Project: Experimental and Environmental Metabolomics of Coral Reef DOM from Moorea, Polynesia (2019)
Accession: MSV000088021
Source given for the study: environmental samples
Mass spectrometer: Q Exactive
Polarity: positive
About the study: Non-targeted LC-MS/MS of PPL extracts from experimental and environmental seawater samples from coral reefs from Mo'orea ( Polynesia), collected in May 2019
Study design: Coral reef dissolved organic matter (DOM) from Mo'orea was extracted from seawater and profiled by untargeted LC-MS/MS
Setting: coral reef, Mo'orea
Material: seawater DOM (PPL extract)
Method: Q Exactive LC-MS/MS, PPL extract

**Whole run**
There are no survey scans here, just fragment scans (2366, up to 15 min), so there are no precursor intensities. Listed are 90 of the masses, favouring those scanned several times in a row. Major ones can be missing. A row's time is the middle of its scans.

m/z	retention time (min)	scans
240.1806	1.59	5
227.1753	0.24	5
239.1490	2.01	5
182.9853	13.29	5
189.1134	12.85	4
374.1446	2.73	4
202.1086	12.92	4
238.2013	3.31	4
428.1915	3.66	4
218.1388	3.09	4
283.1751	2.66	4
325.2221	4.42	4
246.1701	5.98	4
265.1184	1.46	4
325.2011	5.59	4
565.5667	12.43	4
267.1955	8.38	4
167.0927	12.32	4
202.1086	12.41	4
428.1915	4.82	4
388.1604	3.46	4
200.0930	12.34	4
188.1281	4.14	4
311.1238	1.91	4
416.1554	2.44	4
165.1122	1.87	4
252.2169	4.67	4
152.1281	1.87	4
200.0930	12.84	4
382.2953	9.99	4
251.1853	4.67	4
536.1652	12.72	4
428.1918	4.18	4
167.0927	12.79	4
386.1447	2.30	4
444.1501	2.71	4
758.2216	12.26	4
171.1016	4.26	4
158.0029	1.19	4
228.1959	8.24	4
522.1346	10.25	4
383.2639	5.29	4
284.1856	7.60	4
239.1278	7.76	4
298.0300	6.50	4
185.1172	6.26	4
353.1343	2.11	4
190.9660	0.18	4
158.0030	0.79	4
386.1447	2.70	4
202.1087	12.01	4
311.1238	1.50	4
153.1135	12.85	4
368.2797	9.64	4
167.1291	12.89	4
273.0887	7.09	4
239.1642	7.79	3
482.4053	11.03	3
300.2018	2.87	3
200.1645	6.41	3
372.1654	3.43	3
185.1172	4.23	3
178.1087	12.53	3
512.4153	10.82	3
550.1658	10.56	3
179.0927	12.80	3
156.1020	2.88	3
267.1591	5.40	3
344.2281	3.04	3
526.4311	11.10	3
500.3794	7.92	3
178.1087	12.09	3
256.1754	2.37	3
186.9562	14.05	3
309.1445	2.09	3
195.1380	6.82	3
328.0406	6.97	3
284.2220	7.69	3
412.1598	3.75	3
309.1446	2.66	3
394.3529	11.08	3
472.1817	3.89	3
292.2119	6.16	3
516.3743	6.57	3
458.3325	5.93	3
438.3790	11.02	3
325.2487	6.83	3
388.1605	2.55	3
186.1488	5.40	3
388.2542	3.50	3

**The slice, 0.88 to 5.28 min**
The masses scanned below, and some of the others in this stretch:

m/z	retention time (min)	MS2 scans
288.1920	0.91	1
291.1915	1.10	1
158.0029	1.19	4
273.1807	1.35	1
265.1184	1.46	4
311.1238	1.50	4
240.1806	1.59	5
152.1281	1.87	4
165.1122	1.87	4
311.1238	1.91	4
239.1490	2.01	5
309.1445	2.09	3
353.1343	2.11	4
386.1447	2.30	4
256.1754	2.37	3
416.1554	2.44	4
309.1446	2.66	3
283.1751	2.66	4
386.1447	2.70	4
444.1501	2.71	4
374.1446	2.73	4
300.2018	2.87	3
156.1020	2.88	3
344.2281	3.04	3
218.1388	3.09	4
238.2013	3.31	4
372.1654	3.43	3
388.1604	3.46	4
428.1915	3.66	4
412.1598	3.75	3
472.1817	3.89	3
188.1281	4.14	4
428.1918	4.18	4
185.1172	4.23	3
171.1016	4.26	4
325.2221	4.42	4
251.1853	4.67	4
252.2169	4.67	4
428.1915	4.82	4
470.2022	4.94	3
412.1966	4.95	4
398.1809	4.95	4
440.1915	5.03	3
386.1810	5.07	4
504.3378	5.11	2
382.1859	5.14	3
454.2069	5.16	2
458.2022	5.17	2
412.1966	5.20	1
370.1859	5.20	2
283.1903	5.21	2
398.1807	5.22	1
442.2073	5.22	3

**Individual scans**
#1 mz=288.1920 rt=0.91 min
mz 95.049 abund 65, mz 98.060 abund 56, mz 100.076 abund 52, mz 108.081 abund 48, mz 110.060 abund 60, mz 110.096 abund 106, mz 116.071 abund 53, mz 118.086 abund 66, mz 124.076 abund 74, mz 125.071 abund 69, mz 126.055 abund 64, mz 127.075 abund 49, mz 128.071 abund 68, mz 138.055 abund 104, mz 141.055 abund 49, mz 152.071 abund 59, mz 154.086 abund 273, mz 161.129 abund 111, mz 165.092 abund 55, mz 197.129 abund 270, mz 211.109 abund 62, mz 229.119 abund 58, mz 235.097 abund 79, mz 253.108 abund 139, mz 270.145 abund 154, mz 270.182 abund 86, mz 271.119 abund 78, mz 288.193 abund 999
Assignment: Precursor loses H2O to 270.182, C3H9N to 229.119, C3H9NO2 to 197.129. Composition C13H26N3O4+; not identified further. This scan alone may not settle the call. Estimated probability 0.92.

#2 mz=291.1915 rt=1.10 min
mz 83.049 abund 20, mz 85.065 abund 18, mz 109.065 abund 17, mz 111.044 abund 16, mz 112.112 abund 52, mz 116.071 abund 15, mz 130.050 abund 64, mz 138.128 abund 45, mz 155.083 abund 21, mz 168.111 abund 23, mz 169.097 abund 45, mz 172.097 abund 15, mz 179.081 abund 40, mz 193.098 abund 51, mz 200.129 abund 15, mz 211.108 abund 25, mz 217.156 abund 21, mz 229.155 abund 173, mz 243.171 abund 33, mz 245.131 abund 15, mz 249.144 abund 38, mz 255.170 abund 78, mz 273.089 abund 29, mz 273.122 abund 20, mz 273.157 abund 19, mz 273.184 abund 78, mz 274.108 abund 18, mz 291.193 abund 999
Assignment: Precursor loses 2 H2O to 255.170, C3H6 to 249.144. Best ion formula, uncertain: C13H27N2O5+. This ion alone may not settle the call. Estimated probability 0.60.

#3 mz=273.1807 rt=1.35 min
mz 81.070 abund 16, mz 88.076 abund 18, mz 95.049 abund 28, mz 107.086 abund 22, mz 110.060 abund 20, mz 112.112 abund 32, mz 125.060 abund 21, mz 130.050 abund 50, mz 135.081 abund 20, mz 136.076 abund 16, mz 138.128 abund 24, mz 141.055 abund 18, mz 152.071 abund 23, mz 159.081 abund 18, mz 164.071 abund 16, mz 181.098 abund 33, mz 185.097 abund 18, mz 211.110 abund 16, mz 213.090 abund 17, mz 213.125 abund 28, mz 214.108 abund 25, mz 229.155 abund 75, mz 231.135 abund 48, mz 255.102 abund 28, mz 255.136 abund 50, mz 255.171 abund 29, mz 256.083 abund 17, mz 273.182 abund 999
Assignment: Precursor loses H2O to 255.171, C3H9N to 214.108. Best ion formula, uncertain: C13H25N2O4+. This ion alone may not settle the call. Estimated probability 0.59.

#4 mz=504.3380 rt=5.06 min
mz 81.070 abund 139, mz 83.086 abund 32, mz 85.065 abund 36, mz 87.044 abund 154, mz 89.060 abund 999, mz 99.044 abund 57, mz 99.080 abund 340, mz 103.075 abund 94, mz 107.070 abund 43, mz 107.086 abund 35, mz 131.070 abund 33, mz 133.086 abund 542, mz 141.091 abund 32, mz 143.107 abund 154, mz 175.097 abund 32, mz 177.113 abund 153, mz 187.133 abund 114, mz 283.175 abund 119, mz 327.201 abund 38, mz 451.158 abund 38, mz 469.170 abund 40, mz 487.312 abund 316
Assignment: Assigned product ions: 487.312 C22H47O11+, 133.086 C6H13O3+, 99.080 C6H11O+, 89.060 C4H9O2+. Ion C22H50NO11+, likely [M+NH4]+ of C22H46O11; structure open. Estimated probability 0.97. Likely class: Organooxygen compounds.

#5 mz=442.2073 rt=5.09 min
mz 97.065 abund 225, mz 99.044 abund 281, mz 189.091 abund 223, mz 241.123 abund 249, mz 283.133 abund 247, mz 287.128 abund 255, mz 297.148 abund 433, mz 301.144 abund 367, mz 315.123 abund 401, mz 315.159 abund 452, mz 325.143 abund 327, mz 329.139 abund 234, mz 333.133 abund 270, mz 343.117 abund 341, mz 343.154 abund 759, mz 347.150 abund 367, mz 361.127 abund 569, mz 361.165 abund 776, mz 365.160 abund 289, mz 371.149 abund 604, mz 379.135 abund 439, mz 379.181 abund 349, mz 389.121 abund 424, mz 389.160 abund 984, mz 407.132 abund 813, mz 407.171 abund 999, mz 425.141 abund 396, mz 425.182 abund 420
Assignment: Peaks explained: 407.171 C21H27O8+, 389.160 C21H25O7+. Ion C21H32NO9+, likely [M+NH4]+ of C21H28O9; structure open. Estimated probability 0.97.

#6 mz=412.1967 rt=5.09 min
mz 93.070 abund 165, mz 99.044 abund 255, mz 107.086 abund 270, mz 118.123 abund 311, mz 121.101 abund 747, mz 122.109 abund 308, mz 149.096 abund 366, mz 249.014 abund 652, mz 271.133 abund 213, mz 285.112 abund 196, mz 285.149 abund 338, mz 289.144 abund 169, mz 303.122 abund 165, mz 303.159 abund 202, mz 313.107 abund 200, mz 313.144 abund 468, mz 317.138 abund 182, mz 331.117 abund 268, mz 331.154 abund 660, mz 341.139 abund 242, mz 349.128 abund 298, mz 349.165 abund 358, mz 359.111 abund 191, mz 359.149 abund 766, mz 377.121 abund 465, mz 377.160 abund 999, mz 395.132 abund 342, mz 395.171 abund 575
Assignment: Peaks explained: 377.160 C20H25O7+, 359.149 C20H23O6+, 331.154 C19H23O5+, 121.101 C9H13+. Composition C20H30NO8+; not identified further. Estimated probability 1.00.

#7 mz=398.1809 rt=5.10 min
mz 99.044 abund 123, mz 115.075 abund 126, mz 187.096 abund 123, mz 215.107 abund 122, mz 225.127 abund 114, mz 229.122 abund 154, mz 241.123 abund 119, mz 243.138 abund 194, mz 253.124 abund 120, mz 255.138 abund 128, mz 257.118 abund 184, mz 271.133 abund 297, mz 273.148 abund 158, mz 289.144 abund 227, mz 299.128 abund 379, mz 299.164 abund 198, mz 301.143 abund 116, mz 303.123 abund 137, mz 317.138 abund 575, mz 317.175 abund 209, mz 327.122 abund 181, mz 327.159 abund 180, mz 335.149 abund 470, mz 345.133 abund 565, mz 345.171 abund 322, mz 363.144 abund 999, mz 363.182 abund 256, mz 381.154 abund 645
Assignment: Fragment formulas: 381.154 C19H25O8+, 363.144 C19H23O7+, 317.138 C18H21O5+. Ion C19H28NO8+, likely [M+NH4]+ of C19H24O8; structure open. Estimated probability 0.98.

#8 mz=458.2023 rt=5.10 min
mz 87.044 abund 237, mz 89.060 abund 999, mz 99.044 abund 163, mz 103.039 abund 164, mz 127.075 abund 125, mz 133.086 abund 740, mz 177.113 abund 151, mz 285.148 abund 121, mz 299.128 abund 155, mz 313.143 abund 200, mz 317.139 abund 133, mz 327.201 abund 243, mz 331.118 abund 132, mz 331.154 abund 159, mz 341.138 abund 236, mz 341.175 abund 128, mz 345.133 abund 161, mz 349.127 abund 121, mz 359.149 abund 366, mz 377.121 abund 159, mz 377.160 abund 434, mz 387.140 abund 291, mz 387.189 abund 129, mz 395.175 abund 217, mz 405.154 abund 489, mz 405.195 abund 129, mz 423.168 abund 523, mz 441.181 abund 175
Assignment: Assigned product ions: 133.086 C6H13O3+, 89.060 C4H9O2+. Ion C21H32NO10+, likely [M+NH4]+ of C21H28O10; structure open. Estimated probability 0.94.

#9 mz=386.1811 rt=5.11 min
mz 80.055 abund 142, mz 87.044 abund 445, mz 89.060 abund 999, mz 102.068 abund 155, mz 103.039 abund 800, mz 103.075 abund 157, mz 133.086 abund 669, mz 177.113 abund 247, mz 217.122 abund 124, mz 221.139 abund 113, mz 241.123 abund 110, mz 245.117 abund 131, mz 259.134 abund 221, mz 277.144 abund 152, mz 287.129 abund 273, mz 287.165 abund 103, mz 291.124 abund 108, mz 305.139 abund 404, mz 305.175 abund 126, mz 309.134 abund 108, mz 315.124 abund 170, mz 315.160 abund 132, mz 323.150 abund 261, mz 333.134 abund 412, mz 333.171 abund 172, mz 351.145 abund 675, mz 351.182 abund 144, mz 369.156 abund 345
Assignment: Peaks explained: 351.145 C18H23O7+, 333.134 C18H21O6+, 133.086 C6H13O3+, 103.039 C4H7O3+, 89.060 C4H9O2+, 87.044 C4H7O2+. Ion C18H28NO8+, likely [M+NH4]+ of C18H24O8; structure open. Estimated probability 0.98.

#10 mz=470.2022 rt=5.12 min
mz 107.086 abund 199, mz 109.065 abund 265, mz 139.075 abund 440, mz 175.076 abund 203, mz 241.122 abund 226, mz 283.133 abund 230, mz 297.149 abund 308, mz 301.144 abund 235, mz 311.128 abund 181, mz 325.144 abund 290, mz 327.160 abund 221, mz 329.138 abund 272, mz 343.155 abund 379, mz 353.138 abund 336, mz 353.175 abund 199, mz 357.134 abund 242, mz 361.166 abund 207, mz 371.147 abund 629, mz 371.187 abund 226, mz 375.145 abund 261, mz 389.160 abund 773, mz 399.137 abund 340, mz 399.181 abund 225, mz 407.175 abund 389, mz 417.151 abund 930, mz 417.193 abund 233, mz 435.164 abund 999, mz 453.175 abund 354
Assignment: Assigned product ions: 435.164 C22H27O9+, 389.160 C21H25O7+, 343.155 C20H23O5+, 139.075 C8H11O2+. Ion C22H32NO10+, likely [M+NH4]+ of C22H28O10; structure open. Estimated probability 0.93.

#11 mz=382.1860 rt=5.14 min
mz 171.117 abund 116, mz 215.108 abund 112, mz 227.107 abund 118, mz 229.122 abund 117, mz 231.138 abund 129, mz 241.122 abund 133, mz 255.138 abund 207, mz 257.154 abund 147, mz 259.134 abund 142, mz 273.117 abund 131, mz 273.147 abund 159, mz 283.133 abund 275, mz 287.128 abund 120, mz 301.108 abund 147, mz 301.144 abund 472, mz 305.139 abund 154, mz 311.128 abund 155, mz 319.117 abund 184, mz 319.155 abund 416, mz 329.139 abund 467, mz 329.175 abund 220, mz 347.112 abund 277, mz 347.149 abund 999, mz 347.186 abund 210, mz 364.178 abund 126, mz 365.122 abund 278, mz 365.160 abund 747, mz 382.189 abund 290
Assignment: Fragment formulas: 365.160 C19H25O7+, 347.149 C19H23O6+, 301.144 C18H21O4+. Composition C19H28NO7+; not identified further. Estimated probability 1.00.

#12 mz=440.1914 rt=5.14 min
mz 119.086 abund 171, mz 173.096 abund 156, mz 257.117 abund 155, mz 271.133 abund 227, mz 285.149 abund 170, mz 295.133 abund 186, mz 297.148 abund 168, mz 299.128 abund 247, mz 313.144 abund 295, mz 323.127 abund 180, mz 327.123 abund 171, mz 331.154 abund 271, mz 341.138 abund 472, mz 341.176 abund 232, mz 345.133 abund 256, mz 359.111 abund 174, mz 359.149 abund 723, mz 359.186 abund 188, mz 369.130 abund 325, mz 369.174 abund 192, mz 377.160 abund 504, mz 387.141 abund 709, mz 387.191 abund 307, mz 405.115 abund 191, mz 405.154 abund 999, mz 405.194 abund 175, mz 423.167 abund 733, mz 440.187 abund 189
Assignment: Fragment formulas: 405.154 C21H25O8+, 359.149 C20H23O6+. Ion C21H30NO9+, likely [M+NH4]+ of C21H26O9; structure open. Estimated probability 0.95.

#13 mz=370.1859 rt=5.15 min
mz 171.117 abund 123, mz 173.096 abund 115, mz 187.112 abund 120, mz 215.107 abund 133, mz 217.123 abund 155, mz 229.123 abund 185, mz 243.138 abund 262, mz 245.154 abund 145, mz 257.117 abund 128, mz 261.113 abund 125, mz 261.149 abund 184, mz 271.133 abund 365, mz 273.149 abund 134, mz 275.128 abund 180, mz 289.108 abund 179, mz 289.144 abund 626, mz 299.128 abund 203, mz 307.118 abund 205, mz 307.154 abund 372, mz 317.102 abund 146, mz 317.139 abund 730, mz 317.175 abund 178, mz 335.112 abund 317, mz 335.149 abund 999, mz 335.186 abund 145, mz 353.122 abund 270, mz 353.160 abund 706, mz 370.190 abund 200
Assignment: Peaks explained: 353.160 C18H25O7+, 335.149 C18H23O6+, 317.139 C18H21O5+, 307.154 C17H23O5+, 289.144 C17H21O4+, 271.133 C17H19O3+. Ion C18H28NO7+, likely [M+NH4]+ of C18H24O7; structure open. Estimated probability 0.99.

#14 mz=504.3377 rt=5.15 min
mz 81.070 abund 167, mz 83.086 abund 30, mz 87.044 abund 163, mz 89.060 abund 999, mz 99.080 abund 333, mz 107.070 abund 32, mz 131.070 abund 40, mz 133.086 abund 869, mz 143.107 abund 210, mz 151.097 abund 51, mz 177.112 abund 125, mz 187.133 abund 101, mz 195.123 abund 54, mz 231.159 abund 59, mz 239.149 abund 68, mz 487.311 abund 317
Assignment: Assigned product ions: 133.086 C6H13O3+, 89.060 C4H9O2+. Ion C22H50NO11+, likely [M+NH4]+ of C22H46O11; structure open. Estimated probability 1.00. Likely class: Organooxygen compounds.

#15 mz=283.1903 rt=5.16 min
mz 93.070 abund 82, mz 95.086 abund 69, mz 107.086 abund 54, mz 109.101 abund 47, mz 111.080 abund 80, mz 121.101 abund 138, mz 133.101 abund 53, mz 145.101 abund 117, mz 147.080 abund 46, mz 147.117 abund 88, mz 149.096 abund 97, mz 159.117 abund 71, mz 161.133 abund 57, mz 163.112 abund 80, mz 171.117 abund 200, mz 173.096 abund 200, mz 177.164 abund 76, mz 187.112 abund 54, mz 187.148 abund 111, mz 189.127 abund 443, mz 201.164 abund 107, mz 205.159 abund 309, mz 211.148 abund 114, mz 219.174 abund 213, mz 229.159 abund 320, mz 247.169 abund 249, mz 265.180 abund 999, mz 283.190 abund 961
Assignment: Fragment formulas: 265.180 C16H25O3+, 247.169 C16H23O2+, 229.159 C16H21O+, 219.174 C15H23O+, 205.159 C14H21O+, 189.127 C13H17O+. Ion C16H27O4+, likely [M+H]+ of C16H26O4; structure open. Estimated probability 0.98.

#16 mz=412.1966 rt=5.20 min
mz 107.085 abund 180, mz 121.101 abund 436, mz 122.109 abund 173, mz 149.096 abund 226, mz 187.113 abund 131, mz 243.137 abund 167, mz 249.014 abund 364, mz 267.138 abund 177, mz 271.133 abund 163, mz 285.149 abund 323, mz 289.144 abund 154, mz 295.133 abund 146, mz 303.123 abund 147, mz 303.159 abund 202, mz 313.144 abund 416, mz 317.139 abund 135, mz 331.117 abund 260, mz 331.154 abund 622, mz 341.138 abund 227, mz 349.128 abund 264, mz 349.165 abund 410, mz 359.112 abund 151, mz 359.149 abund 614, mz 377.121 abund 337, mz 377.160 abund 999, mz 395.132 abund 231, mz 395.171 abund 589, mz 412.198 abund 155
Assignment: Assigned ions: 395.171 C20H27O8+, 377.160 C20H25O7+, 359.149 C20H23O6+, 331.154 C19H23O5+. Ion C20H30NO8+, likely [M+NH4]+ of C20H26O8; structure open. Estimated probability 0.94.

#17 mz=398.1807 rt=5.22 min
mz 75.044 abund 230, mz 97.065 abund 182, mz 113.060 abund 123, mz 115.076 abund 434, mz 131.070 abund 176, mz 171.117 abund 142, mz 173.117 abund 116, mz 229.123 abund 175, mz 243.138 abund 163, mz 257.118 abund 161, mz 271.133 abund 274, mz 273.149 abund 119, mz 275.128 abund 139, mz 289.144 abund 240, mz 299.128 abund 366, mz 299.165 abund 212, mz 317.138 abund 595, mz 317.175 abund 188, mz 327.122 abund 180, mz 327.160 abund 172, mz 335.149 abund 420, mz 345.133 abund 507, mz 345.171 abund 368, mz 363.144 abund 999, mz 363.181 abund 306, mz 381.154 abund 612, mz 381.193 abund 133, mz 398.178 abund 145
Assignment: Assigned ions: 381.154 C19H25O8+, 363.144 C19H23O7+, 345.133 C19H21O6+, 317.138 C18H21O5+. Ion C19H28NO8+, likely [M+NH4]+ of C19H24O8; structure open. Estimated probability 0.97.

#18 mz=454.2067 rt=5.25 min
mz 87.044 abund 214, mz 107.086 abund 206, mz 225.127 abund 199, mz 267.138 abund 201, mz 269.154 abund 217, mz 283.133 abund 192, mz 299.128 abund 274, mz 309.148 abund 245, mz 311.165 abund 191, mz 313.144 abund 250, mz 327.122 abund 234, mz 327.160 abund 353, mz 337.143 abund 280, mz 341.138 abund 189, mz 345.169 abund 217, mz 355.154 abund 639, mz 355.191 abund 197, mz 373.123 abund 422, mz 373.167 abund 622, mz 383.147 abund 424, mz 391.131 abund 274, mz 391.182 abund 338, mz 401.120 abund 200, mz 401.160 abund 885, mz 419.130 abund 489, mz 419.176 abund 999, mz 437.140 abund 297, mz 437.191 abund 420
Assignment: Assigned product ions: 401.160 C22H25O7+, 355.154 C21H23O5+, 337.143 C21H21O4+, 327.160 C20H23O4+, 313.144 C19H21O4+, 309.148 C20H21O3+. Ion C22H32NO9+, likely [M+NH4]+ of C22H28O9; structure open. Estimated probability 0.93. Likely class: Prenol lipids.

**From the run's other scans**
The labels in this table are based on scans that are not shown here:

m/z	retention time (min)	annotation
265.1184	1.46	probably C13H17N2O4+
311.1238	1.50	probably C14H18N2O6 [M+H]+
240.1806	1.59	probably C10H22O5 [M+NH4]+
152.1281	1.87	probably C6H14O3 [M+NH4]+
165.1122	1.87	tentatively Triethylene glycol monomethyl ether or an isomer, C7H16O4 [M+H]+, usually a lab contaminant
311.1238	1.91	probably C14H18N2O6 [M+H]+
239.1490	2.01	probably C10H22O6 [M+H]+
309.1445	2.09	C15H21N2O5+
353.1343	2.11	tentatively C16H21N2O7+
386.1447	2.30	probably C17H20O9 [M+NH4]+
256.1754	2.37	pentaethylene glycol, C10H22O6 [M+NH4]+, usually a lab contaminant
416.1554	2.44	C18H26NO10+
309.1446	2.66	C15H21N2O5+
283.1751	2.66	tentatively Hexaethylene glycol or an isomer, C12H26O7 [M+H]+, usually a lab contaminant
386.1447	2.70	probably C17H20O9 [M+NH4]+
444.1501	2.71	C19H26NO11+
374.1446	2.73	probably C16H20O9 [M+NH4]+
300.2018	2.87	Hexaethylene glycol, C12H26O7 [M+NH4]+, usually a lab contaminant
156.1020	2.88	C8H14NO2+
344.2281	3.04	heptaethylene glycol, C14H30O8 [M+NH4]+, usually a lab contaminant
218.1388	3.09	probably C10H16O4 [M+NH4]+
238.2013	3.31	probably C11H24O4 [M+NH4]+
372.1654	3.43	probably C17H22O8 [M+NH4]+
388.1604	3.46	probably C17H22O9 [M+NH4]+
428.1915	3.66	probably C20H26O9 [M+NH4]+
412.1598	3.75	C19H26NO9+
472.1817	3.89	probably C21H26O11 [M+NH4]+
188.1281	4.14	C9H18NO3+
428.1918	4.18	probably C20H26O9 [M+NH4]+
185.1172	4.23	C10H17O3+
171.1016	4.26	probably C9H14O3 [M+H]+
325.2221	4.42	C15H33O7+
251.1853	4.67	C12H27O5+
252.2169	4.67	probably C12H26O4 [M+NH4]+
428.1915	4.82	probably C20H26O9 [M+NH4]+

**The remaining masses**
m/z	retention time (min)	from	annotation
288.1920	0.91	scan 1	probably C13H26N3O4+
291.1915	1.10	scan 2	tentatively C13H27N2O5+
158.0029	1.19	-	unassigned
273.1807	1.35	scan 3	tentatively C13H25N2O4+
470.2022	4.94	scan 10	probably C22H28O10 [M+NH4]+
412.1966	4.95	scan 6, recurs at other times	C20H30NO8+ (perhaps background, or a peak's tail)
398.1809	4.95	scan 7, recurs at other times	probably C19H24O8 [M+NH4]+ (perhaps background, or a peak's tail)
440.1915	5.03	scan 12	probably C21H26O9 [M+NH4]+
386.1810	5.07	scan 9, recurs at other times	probably C18H24O8 [M+NH4]+ (perhaps background, or a peak's tail)
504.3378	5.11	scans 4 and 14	probably C22H46O11 [M+NH4]+, in a PEG-type series, so probably a contaminant
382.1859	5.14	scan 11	C19H28NO7+
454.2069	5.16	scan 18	probably C22H28O9 [M+NH4]+
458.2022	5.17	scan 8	probably C21H28O10 [M+NH4]+
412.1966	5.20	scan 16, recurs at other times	probably C20H26O8 [M+NH4]+ (perhaps background, or a peak's tail)
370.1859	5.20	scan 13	probably C18H24O7 [M+NH4]+
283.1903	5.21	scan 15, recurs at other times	probably C16H26O4 [M+H]+ (perhaps background, or a peak's tail)
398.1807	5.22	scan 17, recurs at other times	probably C19H24O8 [M+NH4]+ (perhaps background, or a peak's tail)
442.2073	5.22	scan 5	probably C21H28O9 [M+NH4]+